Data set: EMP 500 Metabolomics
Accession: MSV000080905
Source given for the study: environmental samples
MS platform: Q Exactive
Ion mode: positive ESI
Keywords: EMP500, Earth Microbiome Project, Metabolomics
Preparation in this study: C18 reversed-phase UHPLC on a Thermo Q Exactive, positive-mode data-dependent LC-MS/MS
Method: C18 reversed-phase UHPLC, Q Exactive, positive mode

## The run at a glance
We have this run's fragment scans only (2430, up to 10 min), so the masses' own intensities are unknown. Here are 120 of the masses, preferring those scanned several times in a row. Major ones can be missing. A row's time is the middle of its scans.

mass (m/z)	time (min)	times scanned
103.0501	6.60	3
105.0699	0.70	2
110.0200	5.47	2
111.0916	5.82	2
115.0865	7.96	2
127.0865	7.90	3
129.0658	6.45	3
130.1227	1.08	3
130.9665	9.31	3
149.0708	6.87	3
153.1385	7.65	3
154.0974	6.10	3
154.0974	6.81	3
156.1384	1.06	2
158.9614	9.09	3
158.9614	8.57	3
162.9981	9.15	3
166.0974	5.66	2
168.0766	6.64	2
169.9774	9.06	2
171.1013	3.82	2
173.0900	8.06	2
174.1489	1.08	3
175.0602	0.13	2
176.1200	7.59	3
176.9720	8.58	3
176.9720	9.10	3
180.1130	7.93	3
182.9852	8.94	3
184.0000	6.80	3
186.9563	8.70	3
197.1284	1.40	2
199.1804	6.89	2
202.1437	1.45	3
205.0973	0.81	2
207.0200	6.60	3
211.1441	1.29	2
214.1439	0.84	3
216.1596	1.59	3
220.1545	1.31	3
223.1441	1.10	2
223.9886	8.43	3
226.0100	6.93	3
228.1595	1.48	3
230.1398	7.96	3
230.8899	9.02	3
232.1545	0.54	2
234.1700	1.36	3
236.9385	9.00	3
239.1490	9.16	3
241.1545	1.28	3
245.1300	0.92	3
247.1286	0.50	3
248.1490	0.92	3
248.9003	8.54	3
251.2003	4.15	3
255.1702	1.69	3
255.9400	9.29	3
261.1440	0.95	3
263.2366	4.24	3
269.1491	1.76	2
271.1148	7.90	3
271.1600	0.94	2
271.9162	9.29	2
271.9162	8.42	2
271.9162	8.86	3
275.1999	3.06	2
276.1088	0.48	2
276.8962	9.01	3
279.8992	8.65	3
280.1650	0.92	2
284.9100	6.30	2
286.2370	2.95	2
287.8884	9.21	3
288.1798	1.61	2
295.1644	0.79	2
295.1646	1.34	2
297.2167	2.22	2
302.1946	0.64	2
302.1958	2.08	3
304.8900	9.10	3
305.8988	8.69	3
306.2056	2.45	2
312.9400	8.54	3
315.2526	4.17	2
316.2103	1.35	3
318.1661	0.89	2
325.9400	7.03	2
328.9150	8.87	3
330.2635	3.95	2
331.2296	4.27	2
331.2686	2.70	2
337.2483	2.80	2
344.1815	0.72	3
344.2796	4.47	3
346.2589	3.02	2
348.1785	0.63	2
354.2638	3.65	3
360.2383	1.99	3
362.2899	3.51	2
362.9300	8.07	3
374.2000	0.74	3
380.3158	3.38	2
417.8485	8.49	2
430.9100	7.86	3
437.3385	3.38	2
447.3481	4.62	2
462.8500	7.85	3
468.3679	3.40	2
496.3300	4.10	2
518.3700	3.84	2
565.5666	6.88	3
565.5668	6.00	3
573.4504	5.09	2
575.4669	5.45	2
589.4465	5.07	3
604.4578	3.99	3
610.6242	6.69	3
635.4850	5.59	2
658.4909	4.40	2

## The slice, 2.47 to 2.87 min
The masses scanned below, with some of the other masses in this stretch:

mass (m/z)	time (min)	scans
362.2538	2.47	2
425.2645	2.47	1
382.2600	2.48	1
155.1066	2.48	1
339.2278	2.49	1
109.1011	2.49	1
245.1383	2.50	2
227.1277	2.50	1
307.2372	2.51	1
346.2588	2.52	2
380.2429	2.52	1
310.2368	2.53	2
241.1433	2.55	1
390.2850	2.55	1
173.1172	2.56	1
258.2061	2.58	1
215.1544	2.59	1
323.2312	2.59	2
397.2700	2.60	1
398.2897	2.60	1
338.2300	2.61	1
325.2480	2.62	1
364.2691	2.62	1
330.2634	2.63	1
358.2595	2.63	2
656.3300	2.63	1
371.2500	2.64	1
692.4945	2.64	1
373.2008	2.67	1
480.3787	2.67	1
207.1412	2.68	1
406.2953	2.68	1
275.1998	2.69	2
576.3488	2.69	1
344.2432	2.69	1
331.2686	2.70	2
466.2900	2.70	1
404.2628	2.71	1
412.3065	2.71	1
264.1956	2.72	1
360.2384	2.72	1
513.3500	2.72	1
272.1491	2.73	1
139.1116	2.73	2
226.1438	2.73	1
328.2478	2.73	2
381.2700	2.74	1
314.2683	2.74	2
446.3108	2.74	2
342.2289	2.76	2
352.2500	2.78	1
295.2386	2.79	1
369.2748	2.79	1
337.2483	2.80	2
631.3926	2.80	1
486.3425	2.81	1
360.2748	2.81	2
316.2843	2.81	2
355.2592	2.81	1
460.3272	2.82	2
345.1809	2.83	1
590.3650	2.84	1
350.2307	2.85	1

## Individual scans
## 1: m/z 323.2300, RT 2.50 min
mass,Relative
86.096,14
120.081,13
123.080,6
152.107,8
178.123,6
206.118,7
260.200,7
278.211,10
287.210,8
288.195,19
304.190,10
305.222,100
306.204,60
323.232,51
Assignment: Losses from the precursor: NH3 to 306.204. By mass alone: 120.081 C8H10N+, 86.096 C5H12N+. Candidate ion formulas, none certain: C16H32N2NaO3+, score 0.21. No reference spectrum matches.

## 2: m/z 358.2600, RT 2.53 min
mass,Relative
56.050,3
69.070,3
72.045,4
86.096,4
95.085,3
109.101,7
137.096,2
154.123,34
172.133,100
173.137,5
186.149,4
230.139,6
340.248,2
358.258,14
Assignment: Ion formula probably C19H36NO5+. Estimated probability 0.69.
Possible structures for C19H35NO5 [M+H]+ (probability):
  4% COC(=O)C=C(CC(NC(C(=O)OC(C)(C)C)C(C)C)C(C)C)OC
  4% CCCC(CC(=CC(=O)OC)OC)NC(C(=O)OC(C)(C)C)C(C)C
  3% CCCC(OC1CC(C)(C)C(N)(CC)C1=O)C(OC(C)=O)C(C)(C)O
  89% not listed
Peaks:
  m/z 109.101 C8H13+
  m/z 154.123 C9H16NO+
  m/z 172.133 C9H18NO2+
  m/z 230.139 C11H20NO4+
  m/z 358.258 C19H36NO5+ (precursor)

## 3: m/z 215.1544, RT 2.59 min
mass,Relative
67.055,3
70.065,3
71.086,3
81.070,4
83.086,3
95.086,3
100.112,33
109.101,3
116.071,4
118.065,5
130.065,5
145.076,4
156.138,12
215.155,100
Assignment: Ion formula probably C14H19N2+. This spectrum alone may not be enough to confirm it. Estimated probability 0.68.
Peaks:
  m/z 67.055 C5H7+
  m/z 70.065 C4H8N+
  m/z 71.086 C5H11+
  m/z 81.070 C6H9+
  m/z 83.086 C6H11+
  m/z 95.086 C7H11+
  m/z 100.112 C6H14N+
  m/z 109.101 C8H13+
  m/z 118.065 C8H8N+ (loss of C6H11N)
  m/z 130.065 C9H8N+ (loss of C5H11N)
  m/z 145.076 C9H9N2+ (loss of C5H10)
  m/z 215.155 C14H19N2+ (precursor)

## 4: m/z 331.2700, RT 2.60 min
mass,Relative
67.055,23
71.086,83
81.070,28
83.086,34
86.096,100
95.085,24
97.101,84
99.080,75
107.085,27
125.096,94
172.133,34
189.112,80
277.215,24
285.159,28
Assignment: By mass alone: 107.085 C8H11+, 97.101 C7H13+, 95.085 C7H11+, 86.096 C5H12N+, 83.086 C6H11+, 81.070 C6H9+, 71.086 C5H11+, 67.055 C5H7+. Candidate ion formulas, none certain: C16H35N4O3+, score 0.12. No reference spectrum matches.

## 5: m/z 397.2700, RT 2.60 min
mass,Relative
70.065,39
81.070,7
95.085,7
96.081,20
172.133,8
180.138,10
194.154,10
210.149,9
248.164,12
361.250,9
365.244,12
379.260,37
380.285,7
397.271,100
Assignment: Formula C21H36N2O5 ([M+H]+), rings plus double bonds: 5. No structure assigned.
Peaks:
  m/z 70.065 C4H8N+
  m/z 81.070 C6H9+
  m/z 95.085 C7H11+
  m/z 96.081 C6H10N+
  m/z 172.133 C9H18NO2+
  m/z 180.138 C11H18NO+
  m/z 194.154 C12H20NO+
  m/z 210.149 C12H20NO2+
  m/z 248.164 C15H22NO2+
  m/z 361.250 C21H33N2O3+ (loss of 2 H2O)
  m/z 365.244 C20H33N2O4+ (loss of CH4O)
  m/z 379.260 C21H35N2O4+ (loss of H2O)
  m/z 397.271 C21H37N2O5+ (precursor)

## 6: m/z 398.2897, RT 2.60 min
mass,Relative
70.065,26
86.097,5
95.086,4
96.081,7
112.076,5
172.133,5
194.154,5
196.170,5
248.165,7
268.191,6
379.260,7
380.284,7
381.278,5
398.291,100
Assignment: Ion formula probably C22H40NO5+. Estimated probability 0.74.
Peaks:
  m/z 70.065 C4H8N+
  m/z 86.097 C5H12N+
  m/z 95.086 C7H11+
  m/z 96.081 C6H10N+
  m/z 112.076 C6H10NO+
  m/z 172.133 C9H18NO2+
  m/z 194.154 C12H20NO+
  m/z 196.170 C12H22NO+
  m/z 268.191 C15H26NO3+
  m/z 398.291 C22H40NO5+ (precursor)

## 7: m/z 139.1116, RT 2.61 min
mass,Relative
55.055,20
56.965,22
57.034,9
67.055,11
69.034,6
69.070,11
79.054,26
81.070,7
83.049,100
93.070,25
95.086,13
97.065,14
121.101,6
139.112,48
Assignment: Composition C9H15O+; not identified further. Estimated probability 1.00.
Peaks:
  m/z 55.055 C4H7+ (loss of C5H8O)
  m/z 57.034 C3H5O+ (loss of C6H10)
  m/z 67.055 C5H7+ (loss of C4H8O)
  m/z 69.034 C4H5O+ (loss of C5H10)
  m/z 69.070 C5H9+ (loss of C4H6O)
  m/z 79.054 C6H7+ (loss of C3H8O)
  m/z 81.070 C6H9+ (loss of C3H6O)
  m/z 83.049 C5H7O+ (loss of C4H8)
  m/z 93.070 C7H9+ (loss of C2H6O)
  m/z 95.086 C7H11+ (loss of C2H4O)
  m/z 97.065 C6H9O+ (loss of C3H6)
  m/z 139.112 C9H15O+ (precursor)

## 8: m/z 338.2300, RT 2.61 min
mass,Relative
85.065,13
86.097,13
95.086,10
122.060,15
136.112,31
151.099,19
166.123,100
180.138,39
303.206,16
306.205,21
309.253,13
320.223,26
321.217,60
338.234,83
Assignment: Losses from the precursor: CH4O to 306.205. By mass alone: 136.112 C9H14N+, 95.086 C7H11+, 86.097 C5H12N+, 85.065 C5H9O+. No formula scored well. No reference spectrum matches.

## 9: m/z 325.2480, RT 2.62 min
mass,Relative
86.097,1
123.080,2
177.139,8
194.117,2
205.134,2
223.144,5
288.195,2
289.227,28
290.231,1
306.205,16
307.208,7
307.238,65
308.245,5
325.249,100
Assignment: Ion C18H33N2O3+, likely [M+H]+ of C18H32N2O3; structure open. Estimated probability 0.87.
Peaks:
  m/z 177.139 C11H17N2+
  m/z 223.144 C12H19N2O2+
  m/z 289.227 C18H29N2O+ (loss of 2 H2O)
  m/z 307.238 C18H31N2O2+ (loss of H2O)
  m/z 325.249 C18H33N2O3+ (precursor)

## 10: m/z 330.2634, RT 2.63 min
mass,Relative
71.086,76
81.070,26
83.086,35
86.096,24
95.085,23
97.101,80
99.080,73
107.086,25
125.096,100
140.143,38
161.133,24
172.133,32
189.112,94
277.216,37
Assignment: Composition C18H36NO4+; not identified further. Estimated probability 1.00. Likely class: Fatty Acyls.
Peaks:
  m/z 71.086 C5H11+
  m/z 81.070 C6H9+
  m/z 83.086 C6H11+
  m/z 95.085 C7H11+
  m/z 97.101 C7H13+
  m/z 99.080 C6H11O+
  m/z 107.086 C8H11+
  m/z 125.096 C8H13O+
  m/z 161.133 C12H17+
  m/z 172.133 C9H18NO2+
  m/z 189.112 C9H17O4+
  m/z 277.216 C18H29O2+ (loss of 2 H2O + NH3)

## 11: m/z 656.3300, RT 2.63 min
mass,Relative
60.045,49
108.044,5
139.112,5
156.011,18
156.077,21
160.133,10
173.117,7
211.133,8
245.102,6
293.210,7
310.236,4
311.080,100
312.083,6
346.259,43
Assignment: By mass alone: 160.133 C8H18NO2+, 60.045 C2H6NO+. No formula scored well. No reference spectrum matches.

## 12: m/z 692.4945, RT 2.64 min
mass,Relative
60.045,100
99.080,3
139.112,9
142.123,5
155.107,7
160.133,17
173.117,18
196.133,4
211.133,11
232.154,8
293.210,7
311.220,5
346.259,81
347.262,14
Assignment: By mass alone: 60.045 C2H6NO+. Candidate ion formulas, none certain: C36H70NO11+, score 0.35. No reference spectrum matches.

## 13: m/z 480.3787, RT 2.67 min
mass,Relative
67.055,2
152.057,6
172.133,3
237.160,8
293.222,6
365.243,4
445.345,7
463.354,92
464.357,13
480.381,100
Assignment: Formula only (level 4): C27H49N3O4, [M+H]+.
Peaks:
  m/z 237.160 C13H21N2O2+
  m/z 293.222 C17H29N2O2+
  m/z 365.243 C20H33N2O4+
  m/z 463.354 C27H47N2O4+ (loss of NH3)
  m/z 480.381 C27H50N3O4+ (precursor)

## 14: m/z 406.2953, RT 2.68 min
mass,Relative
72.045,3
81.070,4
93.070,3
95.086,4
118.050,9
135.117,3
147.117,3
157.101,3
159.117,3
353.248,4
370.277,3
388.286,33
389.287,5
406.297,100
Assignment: Composition C24H40NO4+; not identified further. Estimated probability 1.00. Likely class: Steroids and steroid derivatives.
Peaks:
  m/z 72.045 C3H6NO+
  m/z 81.070 C6H9+
  m/z 93.070 C7H9+
  m/z 95.086 C7H11+
  m/z 118.050 C4H8NO3+
  m/z 135.117 C10H15+
  m/z 147.117 C11H15+
  m/z 157.101 C12H13+
  m/z 159.117 C12H15+
  m/z 353.248 C24H33O2+ (loss of 2 H2O + NH3)
  m/z 388.286 C24H38NO3+ (loss of H2O)
  m/z 406.297 C24H40NO4+ (precursor)

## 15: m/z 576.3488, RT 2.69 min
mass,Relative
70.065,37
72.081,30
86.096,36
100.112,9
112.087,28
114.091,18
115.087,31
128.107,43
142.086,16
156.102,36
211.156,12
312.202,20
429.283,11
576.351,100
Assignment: Ion C28H46N7O6+, likely [M+H]+ of C28H45N7O6; structure open. Estimated probability 0.98.
Peaks:
  m/z 70.065 C4H8N+
  m/z 72.081 C4H10N+
  m/z 86.096 C5H12N+
  m/z 100.112 C6H14N+
  m/z 112.087 C5H10N3+
  m/z 114.091 C6H12NO+
  m/z 115.087 C5H11N2O+
  m/z 128.107 C7H14NO+
  m/z 142.086 C7H12NO2+
  m/z 156.102 C8H14NO2+
  m/z 211.156 C10H19N4O+
  m/z 312.202 C14H26N5O3+
  m/z 429.283 C19H37N6O5+
  m/z 576.351 C28H46N7O6+ (precursor)

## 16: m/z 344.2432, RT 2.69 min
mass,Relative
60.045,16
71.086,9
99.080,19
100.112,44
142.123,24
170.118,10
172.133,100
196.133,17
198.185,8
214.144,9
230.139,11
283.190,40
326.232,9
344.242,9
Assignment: Composition C18H34NO5+; not identified further. Estimated probability 0.98.
Peaks:
  m/z 60.045 C2H6NO+
  m/z 71.086 C5H11+
  m/z 99.080 C6H11O+
  m/z 100.112 C6H14N+
  m/z 142.123 C8H16NO+
  m/z 170.118 C9H16NO2+
  m/z 172.133 C9H18NO2+
  m/z 196.133 C11H18NO2+
  m/z 198.185 C12H24NO+
  m/z 214.144 C11H20NO3+
  m/z 230.139 C11H20NO4+
  m/z 283.190 C16H27O4+ (loss of C2H7NO)
  m/z 326.232 C18H32NO4+ (loss of H2O)
  m/z 344.242 C18H34NO5+ (precursor)

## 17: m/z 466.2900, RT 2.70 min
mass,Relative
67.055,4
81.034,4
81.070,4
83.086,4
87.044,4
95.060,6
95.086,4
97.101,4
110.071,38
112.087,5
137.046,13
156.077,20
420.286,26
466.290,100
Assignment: Ion formula probably C24H40N3O6+. Estimated probability 0.64.
Peaks:
  m/z 67.055 C5H7+
  m/z 81.034 C5H5O+
  m/z 81.070 C6H9+
  m/z 83.086 C6H11+
  m/z 87.044 C4H7O2+
  m/z 95.060 C5H7N2+
  m/z 95.086 C7H11+
  m/z 97.101 C7H13+
  m/z 110.071 C5H8N3+
  m/z 112.087 C5H10N3+
  m/z 156.077 C6H10N3O2+
  m/z 420.286 C23H38N3O4+ (loss of CH2O2)
  m/z 466.290 C24H40N3O6+ (precursor)

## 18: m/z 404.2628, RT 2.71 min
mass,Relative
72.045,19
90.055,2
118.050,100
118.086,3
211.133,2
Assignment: Ion formula probably C20H38NO7+. This scan alone may not settle the call. Estimated probability 0.70.
Peaks:
  m/z 72.045 C3H6NO+
  m/z 118.050 C4H8NO3+

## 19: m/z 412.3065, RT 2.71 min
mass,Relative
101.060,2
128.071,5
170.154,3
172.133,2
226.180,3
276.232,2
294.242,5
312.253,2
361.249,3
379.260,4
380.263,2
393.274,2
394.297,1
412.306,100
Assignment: Ion formula probably C23H42NO5+. Estimated probability 0.86.
Possible structures (probability):
  10% Gemeprost, CCCCC(C)(C)C(O)C=CC1C(O)CC(=O)C1CCCCC=CC(=O)OC as [M+NH4]+
  3% CC(C)(C)OC(=O)N1C(CC2CCCCC2)C(CCCCCC(=O)O)OC1(C)C as [M+H]+
  87% not listed
Peaks:
  m/z 101.060 C5H9O2+
  m/z 128.071 C6H10NO2+
  m/z 170.154 C10H20NO+
  m/z 172.133 C9H18NO2+
  m/z 226.180 C13H24NO2+
  m/z 276.232 C18H30NO+
  m/z 294.242 C18H32NO2+
  m/z 312.253 C18H34NO3+
  m/z 394.297 C23H40NO4+ (loss of H2O)
  m/z 412.306 C23H42NO5+ (precursor)

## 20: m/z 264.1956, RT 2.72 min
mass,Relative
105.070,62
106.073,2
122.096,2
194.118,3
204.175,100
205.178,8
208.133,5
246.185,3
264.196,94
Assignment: Composition C16H26NO2+; not identified further. Estimated probability 1.00. Likely class: Fatty Acyls.
Peaks:
  m/z 105.070 C8H9+
  m/z 204.175 C14H22N+ (loss of C2H4O2)
  m/z 208.133 C12H18NO2+ (loss of C4H8)
  m/z 264.196 C16H26NO2+ (precursor)

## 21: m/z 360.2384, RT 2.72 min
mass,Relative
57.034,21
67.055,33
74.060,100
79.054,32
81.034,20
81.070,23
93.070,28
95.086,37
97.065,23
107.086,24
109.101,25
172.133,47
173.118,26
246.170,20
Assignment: Composition C18H34NO6+; not identified further. Estimated probability 0.99.
Peaks:
  m/z 57.034 C3H5O+
  m/z 67.055 C5H7+
  m/z 79.054 C6H7+
  m/z 81.034 C5H5O+
  m/z 81.070 C6H9+
  m/z 93.070 C7H9+
  m/z 95.086 C7H11+
  m/z 97.065 C6H9O+
  m/z 107.086 C8H11+
  m/z 109.101 C8H13+
  m/z 172.133 C9H18NO2+
  m/z 173.118 C9H17O3+
  m/z 246.170 C12H24NO4+

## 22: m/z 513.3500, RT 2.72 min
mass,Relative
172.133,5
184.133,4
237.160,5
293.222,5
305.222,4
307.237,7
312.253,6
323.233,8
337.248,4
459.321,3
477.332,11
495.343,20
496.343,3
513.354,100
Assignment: Candidate ion formulas, none certain: C27H49N2O7+, score 0.48. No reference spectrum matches.

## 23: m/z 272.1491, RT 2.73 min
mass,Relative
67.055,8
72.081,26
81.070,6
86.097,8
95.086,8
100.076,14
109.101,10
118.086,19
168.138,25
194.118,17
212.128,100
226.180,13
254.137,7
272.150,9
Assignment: Ion C13H22NO5+, likely [M+H]+ of C13H21NO5; structure open. Estimated probability 0.83.
Peaks:
  m/z 67.055 C5H7+
  m/z 72.081 C4H10N+
  m/z 81.070 C6H9+
  m/z 86.097 C5H12N+
  m/z 95.086 C7H11+
  m/z 100.076 C5H10NO+
  m/z 109.101 C8H13+
  m/z 118.086 C5H12NO2+
  m/z 168.138 C10H18NO+
  m/z 194.118 C11H16NO2+ (loss of C2H6O3)
  m/z 212.128 C11H18NO3+ (loss of C2H4O2)
  m/z 254.137 C13H20NO4+ (loss of H2O)
  m/z 272.150 C13H22NO5+ (precursor)

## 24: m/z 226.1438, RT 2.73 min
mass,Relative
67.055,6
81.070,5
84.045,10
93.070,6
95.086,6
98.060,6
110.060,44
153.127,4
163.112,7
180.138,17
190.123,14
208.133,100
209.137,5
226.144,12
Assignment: Ion C12H20NO3+, likely [M+H]+ of C12H19NO3; structure open. Estimated probability 0.82.
Peaks:
  m/z 67.055 C5H7+
  m/z 81.070 C6H9+
  m/z 84.045 C4H6NO+
  m/z 93.070 C7H9+
  m/z 95.086 C7H11+
  m/z 98.060 C5H8NO+
  m/z 110.060 C6H8NO+
  m/z 153.127 C10H17O+ (loss of C2H3NO2)
  m/z 163.112 C11H15O+ (loss of CH5NO2)
  m/z 180.138 C11H18NO+ (loss of CH2O2)
  m/z 190.123 C12H16NO+ (loss of 2 H2O)
  m/z 208.133 C12H18NO2+ (loss of H2O)
  m/z 226.144 C12H20NO3+ (precursor)

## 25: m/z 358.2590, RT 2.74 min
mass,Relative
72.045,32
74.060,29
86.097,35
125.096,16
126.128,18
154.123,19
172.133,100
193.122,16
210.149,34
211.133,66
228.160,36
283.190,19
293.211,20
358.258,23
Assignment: Ion formula probably C19H36NO5+. Estimated probability 0.84.
Peaks:
  m/z 72.045 C3H6NO+
  m/z 74.060 C3H8NO+
  m/z 86.097 C5H12N+
  m/z 125.096 C8H13O+
  m/z 126.128 C8H16N+
  m/z 154.123 C9H16NO+
  m/z 172.133 C9H18NO2+
  m/z 193.122 C12H17O2+
  m/z 210.149 C12H20NO2+
  m/z 211.133 C12H19O3+
  m/z 228.160 C12H22NO3+
  m/z 283.190 C16H27O4+ (loss of C3H9NO)
  m/z 293.211 C18H29O3+
  m/z 358.258 C19H36NO5+ (precursor)

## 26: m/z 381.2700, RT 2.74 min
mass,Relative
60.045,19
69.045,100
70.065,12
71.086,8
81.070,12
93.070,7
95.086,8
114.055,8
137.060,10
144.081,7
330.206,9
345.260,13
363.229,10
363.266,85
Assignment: By mass alone: 144.081 C10H10N+, 137.060 C8H9O2+, 114.055 C5H8NO2+, 95.086 C7H11+, 93.070 C7H9+, 81.070 C6H9+, 71.086 C5H11+, 70.065 C4H8N+, 69.045 C3H5N2+, 60.045 C2H6NO+. No formula scored well. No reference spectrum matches.

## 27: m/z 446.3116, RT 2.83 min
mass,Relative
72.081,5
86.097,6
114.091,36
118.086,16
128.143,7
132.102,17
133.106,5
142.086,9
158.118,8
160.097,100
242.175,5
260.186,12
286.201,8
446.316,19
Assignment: Ion formula probably C23H44NO7+. This scan alone may not settle the call. Estimated probability 0.80.
Peaks:
  m/z 158.118 C8H16NO2+
  m/z 160.097 C7H14NO3+
  m/z 242.175 C13H24NO3+
  m/z 260.186 C13H26NO4+
  m/z 286.201 C15H28NO4+
  m/z 446.316 C23H44NO7+ (precursor)

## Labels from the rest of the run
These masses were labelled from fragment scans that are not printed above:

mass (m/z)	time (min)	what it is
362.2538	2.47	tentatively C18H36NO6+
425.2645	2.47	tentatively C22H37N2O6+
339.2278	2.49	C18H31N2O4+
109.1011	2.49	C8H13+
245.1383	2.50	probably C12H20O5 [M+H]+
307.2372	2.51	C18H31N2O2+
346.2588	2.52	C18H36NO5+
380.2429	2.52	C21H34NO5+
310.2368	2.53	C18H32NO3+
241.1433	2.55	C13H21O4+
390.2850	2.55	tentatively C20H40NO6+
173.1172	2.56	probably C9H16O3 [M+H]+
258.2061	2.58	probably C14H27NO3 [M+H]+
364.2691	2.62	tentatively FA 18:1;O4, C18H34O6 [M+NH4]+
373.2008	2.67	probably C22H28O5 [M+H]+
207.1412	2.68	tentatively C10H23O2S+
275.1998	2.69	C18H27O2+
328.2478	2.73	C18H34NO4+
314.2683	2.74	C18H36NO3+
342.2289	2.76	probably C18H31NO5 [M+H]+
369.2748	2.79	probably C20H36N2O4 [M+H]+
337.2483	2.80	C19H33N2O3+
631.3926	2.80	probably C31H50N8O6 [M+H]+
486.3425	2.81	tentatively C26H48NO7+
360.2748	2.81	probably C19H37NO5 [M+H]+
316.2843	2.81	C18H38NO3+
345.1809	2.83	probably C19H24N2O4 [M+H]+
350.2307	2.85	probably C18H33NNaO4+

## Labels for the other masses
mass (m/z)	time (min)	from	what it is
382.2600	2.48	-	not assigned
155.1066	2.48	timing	probably [M+H-H2O]+ of the molecule that gives 173.1172 (C9H16O3)
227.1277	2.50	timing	probably [M+H-H2O]+ of the molecule that gives 245.1383 (C12H20O5)
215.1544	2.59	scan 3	tentatively C14H19N2+
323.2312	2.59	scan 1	not assigned
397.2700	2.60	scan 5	probably C21H36N2O5 [M+H]+
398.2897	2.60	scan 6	tentatively C22H40NO5+
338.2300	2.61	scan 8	not assigned
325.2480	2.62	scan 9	probably C18H32N2O3 [M+H]+
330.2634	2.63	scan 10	C18H36NO4+
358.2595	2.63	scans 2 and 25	tentatively C19H36NO5+
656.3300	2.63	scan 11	not assigned
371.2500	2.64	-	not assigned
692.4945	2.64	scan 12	not assigned
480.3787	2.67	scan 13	probably C27H49N3O4 [M+H]+
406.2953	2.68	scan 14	C24H40NO4+
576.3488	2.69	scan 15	probably C28H45N7O6 [M+H]+
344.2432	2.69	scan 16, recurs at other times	C18H34NO5+ (perhaps background, or a peak's tail)
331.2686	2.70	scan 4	not assigned
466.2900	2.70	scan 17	tentatively C24H40N3O6+
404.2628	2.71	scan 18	tentatively C20H38NO7+
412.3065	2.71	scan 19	tentatively C23H42NO5+
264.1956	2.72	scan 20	C16H26NO2+
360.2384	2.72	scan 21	C18H34NO6+
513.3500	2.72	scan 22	not assigned
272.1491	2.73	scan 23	probably C13H21NO5 [M+H]+
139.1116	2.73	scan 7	C9H15O+
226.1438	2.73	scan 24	probably C12H19NO3 [M+H]+
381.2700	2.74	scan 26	not assigned
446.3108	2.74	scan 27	tentatively C23H44NO7+
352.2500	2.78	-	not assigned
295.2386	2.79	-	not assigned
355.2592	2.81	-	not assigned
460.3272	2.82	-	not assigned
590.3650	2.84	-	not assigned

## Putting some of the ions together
- At 2.50 min, 2 masses probably come from one molecule, C12H20O5: 245.1383 [M+H]+ and 227.1277 [M+H-H2O]+.
- At 2.56 min, 2 masses probably come from one molecule, C9H16O3: 173.1172 [M+H]+ and 155.1066 [M+H-H2O]+.